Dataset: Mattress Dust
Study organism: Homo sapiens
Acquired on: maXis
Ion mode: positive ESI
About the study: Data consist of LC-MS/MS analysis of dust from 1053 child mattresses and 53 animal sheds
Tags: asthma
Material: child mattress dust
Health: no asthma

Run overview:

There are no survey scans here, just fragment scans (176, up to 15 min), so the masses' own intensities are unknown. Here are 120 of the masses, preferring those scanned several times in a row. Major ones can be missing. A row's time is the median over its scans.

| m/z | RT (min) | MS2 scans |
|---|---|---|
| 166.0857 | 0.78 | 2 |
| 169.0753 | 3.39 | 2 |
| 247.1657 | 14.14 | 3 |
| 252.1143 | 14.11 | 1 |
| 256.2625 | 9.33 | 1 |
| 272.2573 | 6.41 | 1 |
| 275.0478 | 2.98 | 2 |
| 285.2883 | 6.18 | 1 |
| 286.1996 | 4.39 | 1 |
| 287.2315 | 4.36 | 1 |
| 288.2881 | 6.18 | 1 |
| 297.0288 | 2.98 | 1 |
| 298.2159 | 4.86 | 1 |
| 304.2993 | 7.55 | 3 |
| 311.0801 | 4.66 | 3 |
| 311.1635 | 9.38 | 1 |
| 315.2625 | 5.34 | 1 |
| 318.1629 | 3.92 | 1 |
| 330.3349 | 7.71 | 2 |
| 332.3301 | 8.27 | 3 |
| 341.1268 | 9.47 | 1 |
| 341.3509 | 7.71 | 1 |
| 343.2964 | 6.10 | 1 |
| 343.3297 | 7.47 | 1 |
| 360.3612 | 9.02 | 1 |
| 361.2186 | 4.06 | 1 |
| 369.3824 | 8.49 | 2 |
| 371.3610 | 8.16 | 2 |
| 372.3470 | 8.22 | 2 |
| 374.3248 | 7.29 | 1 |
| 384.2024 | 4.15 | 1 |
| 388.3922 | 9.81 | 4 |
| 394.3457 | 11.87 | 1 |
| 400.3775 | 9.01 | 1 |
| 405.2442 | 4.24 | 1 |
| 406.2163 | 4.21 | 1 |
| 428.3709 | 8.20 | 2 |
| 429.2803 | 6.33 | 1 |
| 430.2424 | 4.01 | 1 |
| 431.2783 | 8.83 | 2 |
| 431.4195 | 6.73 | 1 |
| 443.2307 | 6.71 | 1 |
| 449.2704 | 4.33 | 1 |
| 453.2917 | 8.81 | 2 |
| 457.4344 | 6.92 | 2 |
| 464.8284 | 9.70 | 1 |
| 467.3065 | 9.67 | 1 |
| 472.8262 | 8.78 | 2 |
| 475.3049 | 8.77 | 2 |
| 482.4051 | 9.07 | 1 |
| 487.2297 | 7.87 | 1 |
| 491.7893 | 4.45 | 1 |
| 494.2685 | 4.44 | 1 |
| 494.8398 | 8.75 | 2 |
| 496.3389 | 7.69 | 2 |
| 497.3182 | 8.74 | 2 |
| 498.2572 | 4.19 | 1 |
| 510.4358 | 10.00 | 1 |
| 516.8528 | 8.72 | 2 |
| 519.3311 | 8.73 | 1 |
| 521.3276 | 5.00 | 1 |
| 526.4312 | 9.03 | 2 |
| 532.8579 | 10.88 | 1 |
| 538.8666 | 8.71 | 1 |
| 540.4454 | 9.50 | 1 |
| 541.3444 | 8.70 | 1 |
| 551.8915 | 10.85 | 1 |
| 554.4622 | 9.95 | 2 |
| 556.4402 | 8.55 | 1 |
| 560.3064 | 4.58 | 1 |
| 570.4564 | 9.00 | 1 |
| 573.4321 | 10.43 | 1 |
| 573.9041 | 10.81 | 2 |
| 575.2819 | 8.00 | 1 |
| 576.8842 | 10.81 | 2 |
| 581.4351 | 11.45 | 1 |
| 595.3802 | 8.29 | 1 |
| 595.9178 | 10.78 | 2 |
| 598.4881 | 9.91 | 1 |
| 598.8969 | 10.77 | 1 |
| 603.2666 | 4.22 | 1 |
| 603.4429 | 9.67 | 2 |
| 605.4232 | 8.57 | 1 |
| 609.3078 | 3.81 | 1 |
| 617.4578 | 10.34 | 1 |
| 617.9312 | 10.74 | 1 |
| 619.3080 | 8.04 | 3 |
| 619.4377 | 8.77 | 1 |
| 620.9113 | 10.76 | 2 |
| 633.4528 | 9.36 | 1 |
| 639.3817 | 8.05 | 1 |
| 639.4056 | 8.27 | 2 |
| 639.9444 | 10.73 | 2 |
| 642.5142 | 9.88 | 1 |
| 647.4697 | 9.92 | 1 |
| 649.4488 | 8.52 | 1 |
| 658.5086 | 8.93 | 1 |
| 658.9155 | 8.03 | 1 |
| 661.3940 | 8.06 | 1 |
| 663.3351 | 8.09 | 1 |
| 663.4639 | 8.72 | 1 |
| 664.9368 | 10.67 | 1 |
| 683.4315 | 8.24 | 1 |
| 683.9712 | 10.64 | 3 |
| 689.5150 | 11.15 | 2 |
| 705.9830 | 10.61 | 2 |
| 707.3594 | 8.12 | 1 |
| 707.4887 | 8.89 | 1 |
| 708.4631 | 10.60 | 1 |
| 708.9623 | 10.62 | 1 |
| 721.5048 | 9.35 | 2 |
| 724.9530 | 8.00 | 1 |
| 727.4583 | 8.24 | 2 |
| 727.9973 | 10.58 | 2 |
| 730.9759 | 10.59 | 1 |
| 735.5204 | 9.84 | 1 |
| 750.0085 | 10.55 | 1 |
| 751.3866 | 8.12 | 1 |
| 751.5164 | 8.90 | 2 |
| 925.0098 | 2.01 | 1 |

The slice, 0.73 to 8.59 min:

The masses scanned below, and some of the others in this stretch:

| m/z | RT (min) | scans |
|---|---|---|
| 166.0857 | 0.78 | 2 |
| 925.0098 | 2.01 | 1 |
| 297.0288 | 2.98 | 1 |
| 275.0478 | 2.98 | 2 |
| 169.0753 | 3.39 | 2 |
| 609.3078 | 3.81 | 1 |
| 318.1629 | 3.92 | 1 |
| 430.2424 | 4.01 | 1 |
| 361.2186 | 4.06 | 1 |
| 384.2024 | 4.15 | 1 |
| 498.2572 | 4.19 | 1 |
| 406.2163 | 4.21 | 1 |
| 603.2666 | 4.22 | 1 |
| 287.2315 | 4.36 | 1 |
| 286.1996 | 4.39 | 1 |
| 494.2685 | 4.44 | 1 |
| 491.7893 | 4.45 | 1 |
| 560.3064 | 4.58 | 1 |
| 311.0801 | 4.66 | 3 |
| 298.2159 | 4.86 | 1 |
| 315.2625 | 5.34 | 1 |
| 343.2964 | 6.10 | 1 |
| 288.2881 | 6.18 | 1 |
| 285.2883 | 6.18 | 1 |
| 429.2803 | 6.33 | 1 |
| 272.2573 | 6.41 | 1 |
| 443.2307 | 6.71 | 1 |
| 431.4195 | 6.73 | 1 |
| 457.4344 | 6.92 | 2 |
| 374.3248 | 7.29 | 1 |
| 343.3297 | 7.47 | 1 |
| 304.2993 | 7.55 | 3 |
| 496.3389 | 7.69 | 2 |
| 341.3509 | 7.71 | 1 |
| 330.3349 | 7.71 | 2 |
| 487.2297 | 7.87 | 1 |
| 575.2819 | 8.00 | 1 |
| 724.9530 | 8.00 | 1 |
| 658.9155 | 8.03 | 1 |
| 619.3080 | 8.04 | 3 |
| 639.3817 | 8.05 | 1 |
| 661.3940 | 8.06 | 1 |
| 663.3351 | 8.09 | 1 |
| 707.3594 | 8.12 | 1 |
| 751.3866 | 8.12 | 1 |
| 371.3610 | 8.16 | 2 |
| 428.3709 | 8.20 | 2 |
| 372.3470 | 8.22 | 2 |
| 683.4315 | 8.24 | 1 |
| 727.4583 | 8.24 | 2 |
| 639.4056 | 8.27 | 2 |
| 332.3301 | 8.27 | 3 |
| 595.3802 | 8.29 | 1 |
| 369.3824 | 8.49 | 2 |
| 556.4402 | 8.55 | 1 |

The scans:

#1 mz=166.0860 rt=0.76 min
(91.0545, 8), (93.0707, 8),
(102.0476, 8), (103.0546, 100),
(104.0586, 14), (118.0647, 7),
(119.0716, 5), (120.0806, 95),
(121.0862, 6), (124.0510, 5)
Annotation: [M+H]+ of C9H11NO2; best candidate, uncertain: Phenylalanine, NC(Cc1ccccc1)C(=O)O.
Peak formulas, by exact mass: 91.0545: C7H7+; 93.0707: C7H9+; 103.0546: C8H7+; 118.0647: C8H8N+; 120.0806: C8H10N+
Candidates for C9H11NO2 [M+H]+, with the chance of each: Phenylalanine, NC(Cc1ccccc1)C(=O)O, p=0.67; not listed, p=0.33

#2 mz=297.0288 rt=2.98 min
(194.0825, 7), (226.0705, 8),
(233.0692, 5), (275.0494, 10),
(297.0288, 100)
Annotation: Ion formula probably C13H10N2NaO3S+.

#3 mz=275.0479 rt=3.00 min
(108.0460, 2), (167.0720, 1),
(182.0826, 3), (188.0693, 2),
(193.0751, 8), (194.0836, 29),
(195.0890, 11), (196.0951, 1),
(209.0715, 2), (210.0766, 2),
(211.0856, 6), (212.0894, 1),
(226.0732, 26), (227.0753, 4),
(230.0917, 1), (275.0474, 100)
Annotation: [M+H]+, C13H10N2O3S, O=S(=O)(O)c1ccc2[nH]c(-c3ccccc3)nc2c1, Ensulizole [level 2]. (Organoheterocyclic compounds / Benzimidazoles).
Peak formulas, by exact mass: 193.0751: C13H9N2+ (*c1ccc2[nH]c(-c3ccccc3)nc2c1); 211.0856: C13H11N2O+; 275.0474: precursor

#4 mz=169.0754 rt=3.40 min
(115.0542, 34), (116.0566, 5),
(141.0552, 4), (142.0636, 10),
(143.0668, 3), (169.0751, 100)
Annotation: Likely 5-Carboline, c1ccc2c(c1)[nH]c1ccncc12 or a close isomer (C11H8N2, [M+H]+). Likely class: Indoles and derivatives.
Peak formulas, by exact mass: 115.0542: C9H7+; 142.0636: C10H8N+; 169.0751: precursor

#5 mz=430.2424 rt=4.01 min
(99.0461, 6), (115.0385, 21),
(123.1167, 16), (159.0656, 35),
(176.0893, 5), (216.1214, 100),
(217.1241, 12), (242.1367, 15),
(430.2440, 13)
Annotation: Likely COC(=O)CCC(=O)OCCN1C(C)(C)CC(OC(=O)CCC(=O)OC)CC1(C)C (C21H35NO8, [M+H]+). Likely class: Carboxylic acids and derivatives.
Peak formulas, by exact mass: 115.0385: C5H7O3+ (*C(=O)CCC(=O)OC); 123.1167: C9H15+; 159.0656: C7H11O4+ (*CCOC(=O)CCC(=O)OC); 216.1214: C10H18NO4+; 242.1367: C12H20NO4+; 430.2440: precursor
Candidates for C21H35NO8 [M+H]+, with the chance of each: COC(=O)CCC(=O)OCCN1C(C)(C)CC(OC(=O)CCC(=O)OC)CC1(C)C, p=0.78; not listed, p=0.22

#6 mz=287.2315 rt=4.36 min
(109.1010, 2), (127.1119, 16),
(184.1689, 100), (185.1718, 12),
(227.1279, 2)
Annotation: Likely carboxymethyl-dimethyl-[3-(octanoylamino)propyl]azanium, CCCCCCCC(=O)NCCC[N+](C)(C)CC(=O)[O-] (C15H30N2O3, [M+H]+).
Peak formulas, by exact mass: 127.1119: C8H15O+ (*C(=O)CCCCCCC); 184.1689: C11H22NO+ (*CCCNC(=O)CCCCCCC)
Candidates for C15H30N2O3 [M+H]+, with the chance of each: carboxymethyl-dimethyl-[3-(octanoylamino)propyl]azanium, CCCCCCCC(=O)NCCC[N+](C)(C)CC(=O)[O-], p=0.82; not listed, p=0.18

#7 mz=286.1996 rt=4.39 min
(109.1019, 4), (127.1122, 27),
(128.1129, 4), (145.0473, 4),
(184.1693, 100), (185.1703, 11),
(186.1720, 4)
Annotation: Ion formula probably C15H28NO4+.
Peak formulas, by exact mass: 109.1019: C8H13+; 127.1122: C8H15O+; 184.1693: C11H22NO+

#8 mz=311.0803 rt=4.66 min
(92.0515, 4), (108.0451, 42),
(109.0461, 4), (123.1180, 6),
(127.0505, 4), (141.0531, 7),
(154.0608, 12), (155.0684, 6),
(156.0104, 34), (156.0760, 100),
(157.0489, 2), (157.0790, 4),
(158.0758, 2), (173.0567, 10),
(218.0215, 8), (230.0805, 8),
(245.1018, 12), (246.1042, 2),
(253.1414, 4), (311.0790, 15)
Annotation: Likely Sulfadimethoxine, COc1cc(NS(=O)(=O)c2ccc(N)cc2)nc(OC)n1 (C12H14N4O4S, [M+H]+). Likely class: Benzene and substituted derivatives.
Peak formulas, by exact mass: 108.0451: C6H6NO+; 123.1180: C9H15+; 154.0608: C6H8N3O2+ (*Nc1cc(OC)nc(OC)n1); 156.0104: C6H6NO2S+ (*S(=O)(=O)c1ccc(N)cc1); 156.0760: C6H10N3O2+ (*Nc1cc(OC)nc(OC)n1); 173.0567: C6H9N2O4+; 245.1018: C12H13N4O2+; 311.0790: precursor
Candidates for C12H14N4O4S [M+H]+, with the chance of each: Sulfadimethoxine, COc1cc(NS(=O)(=O)c2ccc(N)cc2)nc(OC)n1, p=0.78; sulphamoprine, COc1cc(OC)nc(NS(=O)(=O)c2ccc(N)cc2)n1, p=0.09; Sulfadoxine, COc1ncnc(NS(=O)(=O)c2ccc(N)cc2)c1OC, p=0.05; not listed, p=0.08

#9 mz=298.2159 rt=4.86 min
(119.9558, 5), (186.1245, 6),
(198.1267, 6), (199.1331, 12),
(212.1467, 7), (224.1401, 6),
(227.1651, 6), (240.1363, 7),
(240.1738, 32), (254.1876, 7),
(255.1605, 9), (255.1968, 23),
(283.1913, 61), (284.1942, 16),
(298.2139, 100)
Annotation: C20H28NO+; most likely C20H27NO as [M+H]+. No structure assigned.
Peak formulas, by exact mass: 198.1267: C14H16N+; 240.1363: C16H18NO+; 240.1738: C17H22N+; 254.1876: C18H24N+; 298.2139: precursor
Candidates for C20H27NO [M+H]+, with the chance of each: CN(C)c1ccc2c(c1)CCC1C2CCC2(C)C(=O)CCC12, p=0.06; Cc1cc(C=C2C(=O)C3(C)CCC2C3(C)C)ccc1N(C)C, p=0.05; not listed, p=0.89

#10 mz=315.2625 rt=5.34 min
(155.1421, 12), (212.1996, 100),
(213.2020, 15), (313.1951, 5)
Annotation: [M+H]+ of C17H34N2O3; best candidate, uncertain: 2-[3-(decanoylamino)propyl-dimethylazaniumyl]acetate, CCCCCCCCCC(=O)NCCC[N+](C)(C)CC(=O)[O-].
Peak formulas, by exact mass: 155.1421: C10H19O+; 212.1996: C13H26NO+
Candidates for C17H34N2O3 [M+H]+, with the chance of each: 2-[3-(decanoylamino)propyl-dimethylazaniumyl]acetate, CCCCCCCCCC(=O)NCCC[N+](C)(C)CC(=O)[O-], p=0.54; not listed, p=0.46

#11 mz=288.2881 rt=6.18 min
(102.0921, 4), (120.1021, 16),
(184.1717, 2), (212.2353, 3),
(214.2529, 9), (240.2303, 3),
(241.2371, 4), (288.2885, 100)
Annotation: [M]+ of C17H38NO2; a weak lead is 2,3-dihydroxypropyl-dodecyl-dimethylazanium, CCCCCCCCCCCC[N+](C)(C)CC(O)CO or something close to it.
Peak formulas, by exact mass: 102.0921: C5H12NO+; 120.1021: C5H14NO2+; 212.2353: C14H30N+; 214.2529: C14H32N+; 240.2303: C15H30NO+; 288.2885: precursor

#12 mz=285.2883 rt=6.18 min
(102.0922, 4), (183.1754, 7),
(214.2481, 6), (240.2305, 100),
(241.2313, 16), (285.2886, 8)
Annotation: C17H37N2O+; most likely C17H36N2O as [M+H]+. No structure assigned. This scan alone may not settle the call.
Peak formulas, by exact mass: 183.1754: C12H23O+; 240.2305: C15H30NO+; 285.2886: precursor
Candidates for C17H36N2O [M+H]+, with the chance of each: N-[3-(Dimethylamino)propyl]dodecanamide, CCCCCCCCCCCC(=O)NCCCN(C)C, p=0.25; N-[2-(dimethylamino)ethyl]tridecanamide, CCCCCCCCCCCCC(=O)NCCN(C)C, p=0.16; N-[3-(ethylamino)propyl]dodecanamide, CCCCCCCCCCCC(=O)NCCCNCC, p=0.07; not listed, p=0.52

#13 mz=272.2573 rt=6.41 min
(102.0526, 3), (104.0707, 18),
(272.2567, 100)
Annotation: Composition C16H34NO2+; not identified further.
Peak formulas, by exact mass: 104.0707: C4H10NO2+; 272.2567: precursor

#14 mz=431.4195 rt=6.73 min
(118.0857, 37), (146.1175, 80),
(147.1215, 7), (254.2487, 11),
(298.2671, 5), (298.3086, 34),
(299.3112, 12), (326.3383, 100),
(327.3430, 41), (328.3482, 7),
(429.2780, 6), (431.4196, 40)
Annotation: Likely CCCCCCCCCCCCCCCCN(CCO)CCCN(CCO)CCO or a close isomer (C25H54N2O3, [M+H]+). Likely class: Organonitrogen compounds.
Peak formulas, by exact mass: 118.0857: C5H12NO2+; 146.1175: C7H16NO2+; 298.3086: C19H40NO+; 326.3383: C21H44NO+; 431.4196: precursor

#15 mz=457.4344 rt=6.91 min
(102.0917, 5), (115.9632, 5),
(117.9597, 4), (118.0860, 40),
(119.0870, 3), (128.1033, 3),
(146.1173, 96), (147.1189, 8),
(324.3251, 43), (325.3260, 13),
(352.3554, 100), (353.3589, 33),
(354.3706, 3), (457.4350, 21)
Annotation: [M+H]+ of C27H56N2O3; a weak lead is CCCCCCCCC=CCCCCCCCCN(CCO)CCCN(CCO)CCO or something close to it.
Peak formulas, by exact mass: 102.0917: C5H12NO+; 118.0860: C5H12NO2+; 146.1173: C7H16NO2+; 324.3251: C21H42NO+; 352.3554: C23H46NO+; 457.4350: precursor

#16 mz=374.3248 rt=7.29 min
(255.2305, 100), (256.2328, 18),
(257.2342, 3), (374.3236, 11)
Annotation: [M]+ of C21H44NO4; a weak lead is bis(2-hydroxyethyl)-methyl-(2-tetradecanoyloxyethyl)azanium, CCCCCCCCCCCCCC(=O)OCC[N+](C)(CCO)CCO or something close to it.
Peak formulas, by exact mass: 255.2305: C16H31O2+; 374.3236: precursor

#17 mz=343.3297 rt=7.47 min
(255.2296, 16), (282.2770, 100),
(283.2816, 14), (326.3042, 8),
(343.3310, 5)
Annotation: C20H43N2O2+; most likely C20H42N2O2 as [M+H]+. No structure assigned.
Peak formulas, by exact mass: 255.2296: C16H31O2+; 282.2770: C18H36NO+; 326.3042: C20H40NO2+; 343.3310: precursor

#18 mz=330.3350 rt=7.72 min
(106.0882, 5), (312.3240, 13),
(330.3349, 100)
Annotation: Composition C20H44NO2+; not identified further.
Peak formulas, by exact mass: 312.3240: C20H42NO+; 330.3349: precursor

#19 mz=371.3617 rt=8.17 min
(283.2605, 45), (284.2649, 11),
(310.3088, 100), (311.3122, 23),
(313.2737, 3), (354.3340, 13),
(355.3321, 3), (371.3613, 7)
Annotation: C22H47N2O2+; most likely C22H46N2O2 as [M+H]+. No structure assigned.
Peak formulas, by exact mass: 283.2605: C18H35O2+; 310.3088: C20H40NO+; 354.3340: C22H44NO2+; 371.3613: precursor

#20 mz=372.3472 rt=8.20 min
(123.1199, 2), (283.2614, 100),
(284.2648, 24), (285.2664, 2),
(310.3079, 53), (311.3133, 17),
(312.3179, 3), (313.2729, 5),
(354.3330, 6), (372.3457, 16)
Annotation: C22H46NO3+; most likely C22H45NO3 as [M+H]+. No structure assigned.
Peak formulas, by exact mass: 283.2614: C18H35O2+; 310.3079: C20H40NO+; 313.2729: C19H37O3+; 354.3330: C22H44NO2+; 372.3457: precursor
Candidates for C22H46NO3 [M]+, with the chance of each: 2-hexadecanoyloxyethyl-(2-hydroxyethyl)-dimethylazanium, CCCCCCCCCCCCCCCC(=O)OCC[N+](C)(C)CCO, p=0.11; not listed, p=0.89

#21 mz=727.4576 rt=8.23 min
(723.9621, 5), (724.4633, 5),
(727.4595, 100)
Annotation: Composition C37H68NaO12+; not identified further. Another ion of the same compound would help confirm this.

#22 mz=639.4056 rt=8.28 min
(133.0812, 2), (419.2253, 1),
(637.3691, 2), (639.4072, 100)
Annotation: Ion formula probably C33H60NaO10+. This scan alone may not settle the call.

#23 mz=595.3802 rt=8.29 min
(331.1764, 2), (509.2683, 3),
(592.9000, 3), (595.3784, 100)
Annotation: Ion formula probably C33H55O9+. This scan alone may not settle the call.
Peak formulas, by exact mass: 331.1764: C16H27O7+; 509.2683: C27H41O9+; 595.3784: precursor
Candidates for C33H54O9 [M+H]+, with the chance of each: CC(C)CCC(O)C(C)C1C(OC2OC(CO)C(O)C(O)C2O)CC2C3CC=C4CC(O)CCC4(C)C3CC(=O)C21C, p=0.36; not listed, p=0.64

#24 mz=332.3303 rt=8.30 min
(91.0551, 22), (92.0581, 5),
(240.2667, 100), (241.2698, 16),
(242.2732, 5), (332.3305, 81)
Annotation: [M]+ of C23H42N; a weak lead is dodecyl-[(4-ethylphenyl)methyl]-dimethylazanium, CCCCCCCCCCCC[N+](C)(C)Cc1ccc(CC)cc1 or something close to it. This scan alone may not settle the call.
Peak formulas, by exact mass: 91.0551: C7H7+; 240.2667: C16H34N+; 332.3305: precursor

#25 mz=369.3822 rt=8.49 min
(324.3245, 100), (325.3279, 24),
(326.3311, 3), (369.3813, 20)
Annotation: Likely Stearamidopropyl dimethylamine, CCCCCCCCCCCCCCCCCC(=O)NCCCN(C)C or a close isomer (C23H48N2O, [M+H]+). Likely class: Fatty Acyls.
Peak formulas, by exact mass: 324.3245: C21H42NO+; 369.3813: precursor

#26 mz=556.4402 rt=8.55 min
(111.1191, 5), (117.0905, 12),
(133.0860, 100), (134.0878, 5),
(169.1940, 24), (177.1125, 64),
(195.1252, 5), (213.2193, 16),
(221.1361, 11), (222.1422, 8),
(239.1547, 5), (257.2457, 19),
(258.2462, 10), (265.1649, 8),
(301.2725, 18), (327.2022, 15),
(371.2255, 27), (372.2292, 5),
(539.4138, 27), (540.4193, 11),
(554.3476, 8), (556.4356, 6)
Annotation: [M+NH4]+ of C28H58O9; a weak lead is Octaethylene glycol monododecyl ether, CCCCCCCCCCCCOCCOCCOCCOCCOCCOCCOCCOCCO or something close to it. Likely class: Organooxygen compounds.
Peak formulas, by exact mass: 117.0905: C6H13O2+; 133.0860: C6H13O3+; 169.1940: C12H25+; 213.2193: C14H29O+; 221.1361: C10H21O5+; 257.2457: C16H33O2+; 265.1649: C12H25O6+; 301.2725: C18H37O3+; 327.2022: C14H31O8+; 371.2255: C16H35O9+; 539.4138: C28H59O9+; 556.4356: precursor

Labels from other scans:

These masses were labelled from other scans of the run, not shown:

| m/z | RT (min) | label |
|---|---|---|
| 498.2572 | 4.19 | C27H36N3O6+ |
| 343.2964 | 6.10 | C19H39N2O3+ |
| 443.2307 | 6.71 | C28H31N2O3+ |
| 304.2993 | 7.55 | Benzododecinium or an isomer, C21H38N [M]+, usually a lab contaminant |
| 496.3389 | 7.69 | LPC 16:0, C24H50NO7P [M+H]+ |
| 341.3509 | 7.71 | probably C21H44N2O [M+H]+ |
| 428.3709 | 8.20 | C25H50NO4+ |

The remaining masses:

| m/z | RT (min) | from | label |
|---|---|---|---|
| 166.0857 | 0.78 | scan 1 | tentatively Phenylalanine, C9H11NO2 [M+H]+ |
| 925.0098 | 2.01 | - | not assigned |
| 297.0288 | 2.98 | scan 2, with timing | probably [M+Na]+ of the molecule that gives 275.0478 (putatively Ensulizole), usually a lab contaminant |
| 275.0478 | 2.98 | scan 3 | putatively Ensulizole, C13H10N2O3S [M+H]+, usually a lab contaminant |
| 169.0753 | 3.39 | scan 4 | likely 5-Carboline or an isomer, C11H8N2 [M+H]+ |
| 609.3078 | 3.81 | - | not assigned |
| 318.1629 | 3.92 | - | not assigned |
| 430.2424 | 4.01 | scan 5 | likely COC(=O)CCC(=O)OCCN1C(C)(C)CC(OC(=O)CCC(=O)OC)CC1(C)C, C21H35NO8 [M+H]+, usually a lab contaminant |
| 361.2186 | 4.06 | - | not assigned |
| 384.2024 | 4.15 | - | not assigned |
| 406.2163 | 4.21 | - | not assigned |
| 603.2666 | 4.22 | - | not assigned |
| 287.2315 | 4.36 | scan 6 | likely carboxymethyl-dimethyl-[3-(octanoylamino)propyl]azanium, C15H30N2O3 [M+H]+, usually a lab contaminant |
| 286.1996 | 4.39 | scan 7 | tentatively C15H28NO4+ |
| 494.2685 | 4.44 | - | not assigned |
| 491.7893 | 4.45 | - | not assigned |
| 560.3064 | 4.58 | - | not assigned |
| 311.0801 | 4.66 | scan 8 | likely Sulfadimethoxine, C12H14N4O4S [M+H]+, often an added standard |
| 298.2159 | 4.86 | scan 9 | probably C20H27NO [M+H]+ |
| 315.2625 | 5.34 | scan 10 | tentatively 2-[3-(decanoylamino)propyl-dimethylazaniumyl]acetate, C17H34N2O3 [M+H]+, usually a lab contaminant |
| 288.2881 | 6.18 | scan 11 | tentatively 2,3-dihydroxypropyl-dodecyl-dimethylazanium or an isomer, C17H38NO2 [M]+, usually a lab contaminant |
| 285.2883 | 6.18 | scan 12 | probably C17H36N2O [M+H]+ |
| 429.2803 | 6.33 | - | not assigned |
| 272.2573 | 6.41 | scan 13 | C16H34NO2+ |
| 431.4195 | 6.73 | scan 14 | likely CCCCCCCCCCCCCCCCN(CCO)CCCN(CCO)CCO or an isomer, C25H54N2O3 [M+H]+ |
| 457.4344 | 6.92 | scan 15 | tentatively CCCCCCCCC=CCCCCCCCCN(CCO)CCCN(CCO)CCO or an isomer, C27H56N2O3 [M+H]+ |
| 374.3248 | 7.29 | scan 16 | tentatively bis(2-hydroxyethyl)-methyl-(2-tetradecanoyloxyethyl)azanium or an isomer, C21H44NO4 [M]+, usually a lab contaminant |
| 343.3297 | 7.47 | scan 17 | probably C20H42N2O2 [M+H]+ |
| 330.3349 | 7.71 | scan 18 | C20H44NO2+ |
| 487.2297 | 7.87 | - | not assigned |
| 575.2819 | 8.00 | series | probably an ethoxylated polymer, in a series with steps of C2H4O |
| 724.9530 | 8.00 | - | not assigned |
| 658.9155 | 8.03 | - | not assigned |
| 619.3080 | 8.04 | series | probably an ethoxylated polymer, in a series with steps of C2H4O |
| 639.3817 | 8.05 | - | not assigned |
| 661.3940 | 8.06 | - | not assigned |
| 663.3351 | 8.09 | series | probably an ethoxylated polymer, in a series with steps of C2H4O |
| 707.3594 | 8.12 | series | probably an ethoxylated polymer, in a series with steps of C2H4O |
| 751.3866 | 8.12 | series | probably an ethoxylated polymer, in a series with steps of C2H4O |
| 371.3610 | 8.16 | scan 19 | probably C22H46N2O2 [M+H]+ |
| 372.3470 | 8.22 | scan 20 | probably C22H45NO3 [M+H]+ |
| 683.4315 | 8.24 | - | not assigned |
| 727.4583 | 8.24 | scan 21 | probably C37H68NaO12+ |
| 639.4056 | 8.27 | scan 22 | tentatively C33H60NaO10+ |
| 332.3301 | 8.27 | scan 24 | tentatively dodecyl-[(4-ethylphenyl)methyl]-dimethylazanium or an isomer, C23H42N [M]+, usually a lab contaminant |
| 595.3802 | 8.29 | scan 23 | tentatively C33H55O9+ |
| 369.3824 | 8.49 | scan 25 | likely Stearamidopropyl dimethylamine or an isomer, C23H48N2O [M+H]+, usually a lab contaminant |
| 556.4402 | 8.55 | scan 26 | tentatively Octaethylene glycol monododecyl ether or an isomer, C28H58O9 [M+NH4]+, usually a lab contaminant |

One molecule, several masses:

- At 2.98 min, 2 masses probably come from one molecule, putatively Ensulizole (C13H10N2O3S), usually a lab contaminant: 275.0478 [M+H]+ and 297.0288 [M+Na]+.